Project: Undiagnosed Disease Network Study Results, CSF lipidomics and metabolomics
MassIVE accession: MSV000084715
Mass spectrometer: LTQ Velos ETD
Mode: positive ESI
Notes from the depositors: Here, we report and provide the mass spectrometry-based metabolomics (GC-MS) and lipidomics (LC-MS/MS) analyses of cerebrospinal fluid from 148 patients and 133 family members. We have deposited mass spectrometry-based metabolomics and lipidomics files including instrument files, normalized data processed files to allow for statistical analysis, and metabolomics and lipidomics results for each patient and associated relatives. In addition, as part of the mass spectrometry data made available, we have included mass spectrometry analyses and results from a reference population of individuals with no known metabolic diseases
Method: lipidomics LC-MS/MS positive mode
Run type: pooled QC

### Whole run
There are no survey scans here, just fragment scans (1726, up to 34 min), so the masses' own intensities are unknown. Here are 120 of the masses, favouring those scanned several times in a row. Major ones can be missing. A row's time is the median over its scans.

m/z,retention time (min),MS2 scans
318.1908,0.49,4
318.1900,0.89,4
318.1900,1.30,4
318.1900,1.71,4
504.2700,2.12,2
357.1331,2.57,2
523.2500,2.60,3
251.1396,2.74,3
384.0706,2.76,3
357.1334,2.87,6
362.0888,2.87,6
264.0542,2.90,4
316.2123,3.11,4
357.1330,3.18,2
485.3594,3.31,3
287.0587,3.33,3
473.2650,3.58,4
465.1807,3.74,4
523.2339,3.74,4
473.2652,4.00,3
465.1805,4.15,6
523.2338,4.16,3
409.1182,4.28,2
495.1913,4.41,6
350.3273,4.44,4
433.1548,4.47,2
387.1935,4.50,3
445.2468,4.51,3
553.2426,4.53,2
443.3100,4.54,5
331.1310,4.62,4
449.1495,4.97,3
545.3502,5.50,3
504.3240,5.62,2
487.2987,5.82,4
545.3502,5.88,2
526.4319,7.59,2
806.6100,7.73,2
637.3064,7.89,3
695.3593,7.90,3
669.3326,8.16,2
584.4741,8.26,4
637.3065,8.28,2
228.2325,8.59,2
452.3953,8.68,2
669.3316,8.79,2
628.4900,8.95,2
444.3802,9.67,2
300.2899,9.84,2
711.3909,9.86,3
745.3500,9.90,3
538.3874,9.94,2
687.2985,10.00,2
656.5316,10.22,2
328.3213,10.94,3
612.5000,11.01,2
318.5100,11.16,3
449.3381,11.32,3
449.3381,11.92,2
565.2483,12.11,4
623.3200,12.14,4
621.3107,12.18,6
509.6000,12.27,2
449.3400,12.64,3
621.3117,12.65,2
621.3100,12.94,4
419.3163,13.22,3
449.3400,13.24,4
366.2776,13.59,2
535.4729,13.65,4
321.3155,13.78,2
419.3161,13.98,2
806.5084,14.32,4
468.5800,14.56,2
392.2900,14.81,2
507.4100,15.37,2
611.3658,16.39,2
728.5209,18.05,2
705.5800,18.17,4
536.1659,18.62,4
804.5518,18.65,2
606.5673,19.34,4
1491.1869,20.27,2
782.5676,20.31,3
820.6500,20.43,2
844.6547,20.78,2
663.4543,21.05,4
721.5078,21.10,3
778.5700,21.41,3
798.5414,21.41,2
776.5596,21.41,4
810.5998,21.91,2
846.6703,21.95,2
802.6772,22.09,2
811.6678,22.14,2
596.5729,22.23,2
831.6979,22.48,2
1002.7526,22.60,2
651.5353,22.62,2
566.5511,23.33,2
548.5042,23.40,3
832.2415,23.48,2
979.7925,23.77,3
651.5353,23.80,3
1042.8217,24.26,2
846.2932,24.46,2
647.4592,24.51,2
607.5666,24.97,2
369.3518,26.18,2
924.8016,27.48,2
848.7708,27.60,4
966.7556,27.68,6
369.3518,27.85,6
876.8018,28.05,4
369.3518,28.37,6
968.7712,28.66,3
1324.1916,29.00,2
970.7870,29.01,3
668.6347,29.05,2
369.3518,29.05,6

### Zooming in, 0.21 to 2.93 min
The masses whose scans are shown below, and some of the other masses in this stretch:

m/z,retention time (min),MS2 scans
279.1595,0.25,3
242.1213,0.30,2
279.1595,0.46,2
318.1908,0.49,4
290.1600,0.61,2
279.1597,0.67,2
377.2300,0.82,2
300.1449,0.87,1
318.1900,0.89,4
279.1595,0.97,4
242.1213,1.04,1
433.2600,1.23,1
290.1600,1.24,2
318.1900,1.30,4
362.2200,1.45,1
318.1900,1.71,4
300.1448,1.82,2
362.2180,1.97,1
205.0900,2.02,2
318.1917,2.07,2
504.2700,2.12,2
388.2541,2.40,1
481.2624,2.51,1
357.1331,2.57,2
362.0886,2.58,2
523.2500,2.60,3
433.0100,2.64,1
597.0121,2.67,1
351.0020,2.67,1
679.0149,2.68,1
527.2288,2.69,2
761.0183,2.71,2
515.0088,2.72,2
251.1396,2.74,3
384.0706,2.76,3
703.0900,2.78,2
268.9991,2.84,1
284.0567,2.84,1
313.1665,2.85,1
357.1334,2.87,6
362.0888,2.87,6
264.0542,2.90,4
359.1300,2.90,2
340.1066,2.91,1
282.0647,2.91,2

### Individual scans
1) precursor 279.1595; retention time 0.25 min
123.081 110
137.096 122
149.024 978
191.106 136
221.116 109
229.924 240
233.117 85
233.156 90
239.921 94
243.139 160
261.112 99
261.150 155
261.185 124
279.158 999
Composition C16H23O4+; not identified further.
Annotated peaks:
123.081 C8H11O+
137.096 C9H13O+
149.024 C8H5O3+
233.117 C14H17O3+ loss of C2H6O
243.139 C16H19O2+ loss of 2 H2O
279.158 C16H23O4+ precursor

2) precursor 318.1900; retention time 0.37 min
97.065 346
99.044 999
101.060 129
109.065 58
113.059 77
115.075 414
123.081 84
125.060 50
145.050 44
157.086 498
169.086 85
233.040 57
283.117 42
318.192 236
Likely formula C15H24O6 ([M+NH4]+, ion C15H28NO6+).
Annotated peaks:
97.065 C6H9O+
99.044 C5H7O2+
101.060 C5H9O2+
109.065 C7H9O+
113.059 C6H9O2+
115.075 C6H11O2+
123.081 C8H11O+
125.060 C7H9O2+
145.050 C6H9O4+
157.086 C8H13O3+
169.086 C9H13O3+
318.192 C15H28NO6+ precursor

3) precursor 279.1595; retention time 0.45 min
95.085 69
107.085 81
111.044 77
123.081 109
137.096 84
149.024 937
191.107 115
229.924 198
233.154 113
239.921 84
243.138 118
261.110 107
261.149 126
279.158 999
Composition C16H23O4+; not identified further.
Annotated peaks:
95.085 C7H11+
107.085 C8H11+
111.044 C6H7O2+
123.081 C8H11O+
137.096 C9H13O+
149.024 C8H5O3+
191.107 C12H15O2+ loss of C4H8O2
233.154 C15H21O2+ loss of CH2O2
243.138 C16H19O2+ loss of 2 H2O
261.149 C16H21O3+ loss of H2O
279.158 C16H23O4+ precursor

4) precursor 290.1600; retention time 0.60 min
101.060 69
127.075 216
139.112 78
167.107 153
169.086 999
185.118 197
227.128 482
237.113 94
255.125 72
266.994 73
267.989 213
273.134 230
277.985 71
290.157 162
Composition C13H24NO6+; not identified further.
Annotated peaks:
101.060 C5H9O2+
127.075 C7H11O2+
139.112 C9H15O+
167.107 C10H15O2+
169.086 C9H13O3+
185.118 C10H17O3+
227.128 C12H19O4+ loss of CH5NO2
237.113 C13H17O4+ loss of 2 H2O + NH3
273.134 C13H21O6+ loss of NH3
290.157 C13H24NO6+ precursor

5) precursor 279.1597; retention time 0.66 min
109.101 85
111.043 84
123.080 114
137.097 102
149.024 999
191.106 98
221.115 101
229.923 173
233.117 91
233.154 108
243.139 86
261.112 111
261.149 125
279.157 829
Likely formula C16H22O4 ([M+H]+, ion C16H23O4+). Likely class: Benzene and substituted derivatives.
Annotated peaks:
109.101 C8H13+
123.080 C8H11O+
137.097 C9H13O+
149.024 C8H5O3+
233.117 C14H17O3+ loss of C2H6O
233.154 C15H21O2+ loss of CH2O2
243.139 C16H19O2+ loss of 2 H2O
261.149 C16H21O3+ loss of H2O
279.157 C16H23O4+ precursor
Ranked candidates for C16H22O4 [M+H]+:
7% Dibutyl phthalate, CCCCOC(=O)c1ccccc1C(=O)OCCCC
3% Diisobutyl phthalate, CC(C)COC(=O)c1ccccc1C(=O)OCC(C)C
90% not listed

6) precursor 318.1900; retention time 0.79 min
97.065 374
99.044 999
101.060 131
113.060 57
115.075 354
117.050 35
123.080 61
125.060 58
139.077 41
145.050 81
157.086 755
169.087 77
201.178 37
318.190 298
Likely formula C15H24O6 ([M+NH4]+, ion C15H28NO6+).
Annotated peaks:
97.065 C6H9O+
99.044 C5H7O2+
101.060 C5H9O2+
113.060 C6H9O2+
115.075 C6H11O2+
123.080 C8H11O+
125.060 C7H9O2+
139.077 C8H11O2+
145.050 C6H9O4+
157.086 C8H13O3+
169.087 C9H13O3+
318.190 C15H28NO6+ precursor

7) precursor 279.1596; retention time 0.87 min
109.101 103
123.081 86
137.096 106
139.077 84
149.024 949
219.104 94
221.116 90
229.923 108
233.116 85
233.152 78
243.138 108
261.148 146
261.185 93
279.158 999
Composition C16H23O4+; not identified further. Likely class: Benzene and substituted derivatives.
Annotated peaks:
109.101 C8H13+
123.081 C8H11O+
137.096 C9H13O+
139.077 C8H11O2+
149.024 C8H5O3+
243.138 C16H19O2+ loss of 2 H2O
261.148 C16H21O3+ loss of H2O
279.158 C16H23O4+ precursor
Ranked candidates for C16H22O4 [M+H]+:
7% Dibutyl phthalate, CCCCOC(=O)c1ccccc1C(=O)OCCCC
3% Diisobutyl phthalate, CC(C)COC(=O)c1ccccc1C(=O)OCC(C)C
90% not listed

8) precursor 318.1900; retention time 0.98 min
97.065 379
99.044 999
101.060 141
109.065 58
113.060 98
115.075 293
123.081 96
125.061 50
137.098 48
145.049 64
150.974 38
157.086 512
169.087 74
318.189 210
Likely formula C15H24O6 ([M+NH4]+, ion C15H28NO6+).
Annotated peaks:
97.065 C6H9O+
99.044 C5H7O2+
101.060 C5H9O2+
109.065 C7H9O+
113.060 C6H9O2+
115.075 C6H11O2+
123.081 C8H11O+
125.061 C7H9O2+
145.049 C6H9O4+
157.086 C8H13O3+
169.087 C9H13O3+
318.189 C15H28NO6+ precursor

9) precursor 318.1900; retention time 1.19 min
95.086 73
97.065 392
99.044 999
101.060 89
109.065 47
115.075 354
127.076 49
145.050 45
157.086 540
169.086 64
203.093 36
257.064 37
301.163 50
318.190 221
Likely formula C15H24O6 ([M+NH4]+, ion C15H28NO6+).
Annotated peaks:
95.086 C7H11+
97.065 C6H9O+
99.044 C5H7O2+
101.060 C5H9O2+
109.065 C7H9O+
115.075 C6H11O2+
127.076 C7H11O2+
145.050 C6H9O4+
157.086 C8H13O3+
169.086 C9H13O3+
318.190 C15H28NO6+ precursor

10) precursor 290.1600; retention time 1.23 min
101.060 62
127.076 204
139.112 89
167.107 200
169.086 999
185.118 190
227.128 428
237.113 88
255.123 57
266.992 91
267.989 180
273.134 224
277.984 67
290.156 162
Composition C13H24NO6+; not identified further.
Annotated peaks:
101.060 C5H9O2+
127.076 C7H11O2+
139.112 C9H15O+
167.107 C10H15O2+
169.086 C9H13O3+
185.118 C10H17O3+
227.128 C12H19O4+ loss of CH5NO2
237.113 C13H17O4+ loss of 2 H2O + NH3
255.123 C13H19O5+ loss of H2O + NH3
273.134 C13H21O6+ loss of NH3

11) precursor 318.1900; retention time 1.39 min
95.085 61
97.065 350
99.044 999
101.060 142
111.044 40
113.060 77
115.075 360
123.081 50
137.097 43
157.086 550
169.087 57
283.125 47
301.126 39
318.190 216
Likely formula C15H24O6 ([M+NH4]+, ion C15H28NO6+).
Annotated peaks:
95.085 C7H11+
97.065 C6H9O+
99.044 C5H7O2+
101.060 C5H9O2+
113.060 C6H9O2+
115.075 C6H11O2+
123.081 C8H11O+
137.097 C9H13O+
157.086 C8H13O3+
169.087 C9H13O3+
318.190 C15H28NO6+ precursor

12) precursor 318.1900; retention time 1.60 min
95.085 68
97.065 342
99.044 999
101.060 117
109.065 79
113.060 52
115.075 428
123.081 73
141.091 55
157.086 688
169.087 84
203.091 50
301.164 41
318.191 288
Likely formula C15H24O6 ([M+NH4]+, ion C15H28NO6+).
Annotated peaks:
95.085 C7H11+
97.065 C6H9O+
99.044 C5H7O2+
101.060 C5H9O2+
109.065 C7H9O+
113.060 C6H9O2+
115.075 C6H11O2+
123.081 C8H11O+
141.091 C8H13O2+
157.086 C8H13O3+
169.087 C9H13O3+
203.091 C9H15O5+
318.191 C15H28NO6+ precursor

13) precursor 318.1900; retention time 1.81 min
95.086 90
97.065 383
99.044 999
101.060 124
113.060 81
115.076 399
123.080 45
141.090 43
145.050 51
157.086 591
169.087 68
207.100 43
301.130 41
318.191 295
Likely formula C15H24O6 ([M+NH4]+, ion C15H28NO6+).
Annotated peaks:
95.086 C7H11+
97.065 C6H9O+
99.044 C5H7O2+
101.060 C5H9O2+
113.060 C6H9O2+
115.076 C6H11O2+
123.080 C8H11O+
145.050 C6H9O4+
157.086 C8H13O3+
318.191 C15H28NO6+ precursor

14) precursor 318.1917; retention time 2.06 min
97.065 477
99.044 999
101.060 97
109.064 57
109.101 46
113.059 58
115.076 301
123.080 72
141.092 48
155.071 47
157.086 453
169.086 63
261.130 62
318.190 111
Likely formula C15H24O6 ([M+NH4]+, ion C15H28NO6+).
Annotated peaks:
97.065 C6H9O+
99.044 C5H7O2+
101.060 C5H9O2+
109.064 C7H9O+
109.101 C8H13+
113.059 C6H9O2+
115.076 C6H11O2+
123.080 C8H11O+
141.092 C8H13O2+
155.071 C8H11O3+
157.086 C8H13O3+
169.086 C9H13O3+
318.190 C15H28NO6+ precursor

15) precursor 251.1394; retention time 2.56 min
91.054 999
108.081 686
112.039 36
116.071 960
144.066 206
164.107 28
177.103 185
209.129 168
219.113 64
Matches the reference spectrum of Lacosamide. Formula C13H18N2O3, ion [M+H]+, structure COCC(NC(C)=O)C(=O)NCc1ccccc1.
Annotated peaks:
91.054 C7H7+ benzyl/tropylium
108.081 C7H10N+
112.039 C5H6NO2+
116.071 C5H10NO2+
144.066 C6H10NO3+
164.107 C10H14NO+ loss of C3H5NO2
177.103 C10H13N2O+ loss of C3H6O2
209.129 C11H17N2O2+ loss of C2H2O
219.113 C12H15N2O2+ loss of CH4O

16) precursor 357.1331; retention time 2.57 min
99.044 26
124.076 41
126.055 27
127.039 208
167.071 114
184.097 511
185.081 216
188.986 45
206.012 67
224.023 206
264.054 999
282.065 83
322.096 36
Neutral formula C12H21NO8S ([M+NH4]+); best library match topiramate, SMILES CC1(C)OC2COC3(COS(N)(=O)=O)OC(C)(C)OC3C2O1. Regioisomers cannot be ruled out by MS2.
Annotated peaks:
99.044 C5H7O2+
127.039 C6H7O3+
167.071 C9H11O3+
184.097 C9H14NO3+
185.081 C9H13O4+
224.023 C6H10NO6S+
264.054 C9H14NO6S+
282.065 C9H16NO7S+ loss of C3H9NO
322.096 C12H20NO7S+ loss of H2O + NH3

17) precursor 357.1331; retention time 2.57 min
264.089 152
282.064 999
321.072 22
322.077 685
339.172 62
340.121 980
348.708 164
Composition C12H25N2O8S+; not identified further. This scan alone may not settle the call. Much of the strong signal is not assigned to this ion.

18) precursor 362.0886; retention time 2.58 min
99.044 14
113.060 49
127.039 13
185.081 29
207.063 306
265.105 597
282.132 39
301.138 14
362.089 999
Comes out with scan 16, and together they fit one molecule, C12H21NO8S, as [M+NH4]+ there and [M+Na]+ here. Neutral formula C12H21NO8S ([M+Na]+); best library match topiramate, SMILES CC1(C)OC2COC3(COS(N)(=O)=O)OC(C)(C)OC3C2O1. Regioisomers cannot be ruled out by MS2.
Annotated peaks:
113.060 C6H9O2+
185.081 C9H13O4+
207.063 C9H12NaO4+
265.105 C12H18NaO5+ loss of H3NO3S
282.132 C12H21NNaO5+ loss of SO3
362.089 C12H21NNaO8S+ precursor

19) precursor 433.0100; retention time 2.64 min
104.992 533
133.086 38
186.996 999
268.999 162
Reads as salt cluster ion (C10H15O10Na6+).

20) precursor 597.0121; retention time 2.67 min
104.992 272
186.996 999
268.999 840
Reads as salt cluster ion (C14H21O14Na8+).

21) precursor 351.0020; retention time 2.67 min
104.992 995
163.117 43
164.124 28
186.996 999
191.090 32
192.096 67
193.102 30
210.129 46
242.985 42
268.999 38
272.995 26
Reads as salt cluster ion (C8H12O8Na5+).

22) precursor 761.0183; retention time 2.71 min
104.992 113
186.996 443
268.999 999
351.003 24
Reads as salt cluster ion (C18H27O18Na10+).

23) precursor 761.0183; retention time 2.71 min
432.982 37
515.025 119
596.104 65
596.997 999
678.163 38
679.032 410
Reads as salt cluster ion (C18H27O18Na10+). This scan alone may not settle the call.

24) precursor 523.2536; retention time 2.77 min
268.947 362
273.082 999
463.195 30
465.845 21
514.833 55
Likely Lacosamide, COCC(NC(C)=O)C(=O)NCc1ccccc1 (C13H18N2O3, [2M+Na]+). This ion alone may not settle the call.
Annotated peaks:
273.082 C7H14N4NaO6+

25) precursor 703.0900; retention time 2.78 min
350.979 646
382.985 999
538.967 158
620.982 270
Formula candidates: C21H29N4O19P2+ 0.39. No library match.

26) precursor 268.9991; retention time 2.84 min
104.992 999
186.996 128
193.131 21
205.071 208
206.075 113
Reads as salt cluster ion (C6H9O6Na4+). This scan alone may not settle the call.

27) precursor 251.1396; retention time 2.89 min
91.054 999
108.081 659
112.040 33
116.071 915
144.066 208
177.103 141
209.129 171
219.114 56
Neutral formula C13H18N2O3 ([M+H]+); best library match Lacosamide, SMILES COCC(NC(C)=O)C(=O)NCc1ccccc1.
Annotated peaks:
91.054 C7H7+ benzyl/tropylium
108.081 C7H10N+
112.040 C5H6NO2+
116.071 C5H10NO2+
144.066 C6H10NO3+
177.103 C10H13N2O+ loss of C3H6O2
209.129 C11H17N2O2+ loss of C2H2O
219.114 C12H15N2O2+ loss of CH4O

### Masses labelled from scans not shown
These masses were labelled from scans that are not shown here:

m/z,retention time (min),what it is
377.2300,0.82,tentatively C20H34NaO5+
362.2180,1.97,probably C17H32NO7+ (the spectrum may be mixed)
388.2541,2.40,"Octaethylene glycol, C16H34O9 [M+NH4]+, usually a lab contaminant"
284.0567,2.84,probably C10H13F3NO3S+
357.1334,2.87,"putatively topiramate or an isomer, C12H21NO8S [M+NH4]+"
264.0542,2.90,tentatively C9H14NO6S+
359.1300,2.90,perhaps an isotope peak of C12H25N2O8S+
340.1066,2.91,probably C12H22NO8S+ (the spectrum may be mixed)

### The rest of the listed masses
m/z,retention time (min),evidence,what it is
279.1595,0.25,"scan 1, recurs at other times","C16H23O4+ (perhaps background, or a peak's tail)"
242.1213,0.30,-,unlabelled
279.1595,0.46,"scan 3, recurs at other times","C16H23O4+ (perhaps background, or a peak's tail)"
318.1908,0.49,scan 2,probably C15H24O6 [M+NH4]+
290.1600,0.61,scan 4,C13H24NO6+
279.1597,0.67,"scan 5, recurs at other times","probably C16H22O4 [M+H]+ (perhaps background, or a peak's tail)"
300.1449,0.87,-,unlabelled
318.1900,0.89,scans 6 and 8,probably C15H24O6 [M+NH4]+
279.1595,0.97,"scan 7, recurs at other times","C16H23O4+ (perhaps background, or a peak's tail)"
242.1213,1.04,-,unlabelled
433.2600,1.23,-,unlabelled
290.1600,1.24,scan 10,C13H24NO6+
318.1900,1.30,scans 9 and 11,probably C15H24O6 [M+NH4]+
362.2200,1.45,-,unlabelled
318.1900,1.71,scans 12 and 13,probably C15H24O6 [M+NH4]+
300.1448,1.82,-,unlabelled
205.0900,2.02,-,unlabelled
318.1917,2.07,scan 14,probably C15H24O6 [M+NH4]+
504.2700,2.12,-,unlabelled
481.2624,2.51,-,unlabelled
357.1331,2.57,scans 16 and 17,"putatively topiramate or an isomer, C12H21NO8S [M+NH4]+"
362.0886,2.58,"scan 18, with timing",probably [M+Na]+ of the molecule that gives 357.1331 (putatively topiramate or an isomer)
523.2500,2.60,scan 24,"likely Lacosamide, C13H18N2O3 [2M+Na]+"
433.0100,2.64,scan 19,probably a salt cluster ion
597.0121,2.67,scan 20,probably a salt cluster ion
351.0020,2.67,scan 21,probably a salt cluster ion
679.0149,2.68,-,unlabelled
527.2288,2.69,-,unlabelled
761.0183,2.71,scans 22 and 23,probably a salt cluster ion
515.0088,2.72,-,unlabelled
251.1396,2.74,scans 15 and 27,"putatively Lacosamide, C13H18N2O3 [M+H]+"
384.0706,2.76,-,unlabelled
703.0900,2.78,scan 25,unlabelled
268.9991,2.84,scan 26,probably a salt cluster ion
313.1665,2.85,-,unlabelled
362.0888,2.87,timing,probably [M+Na]+ of the molecule that gives 357.1334 (putatively topiramate or an isomer)
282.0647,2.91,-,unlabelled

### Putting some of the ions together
- At 2.57 min, 2 masses probably come from one molecule, putatively topiramate or an isomer (C12H21NO8S): 357.1331 [M+NH4]+ and 362.0886 [M+Na]+.
- At 2.87 min, 2 masses probably come from one molecule, putatively topiramate or an isomer (C12H21NO8S): 357.1334 [M+NH4]+ and 362.0888 [M+Na]+.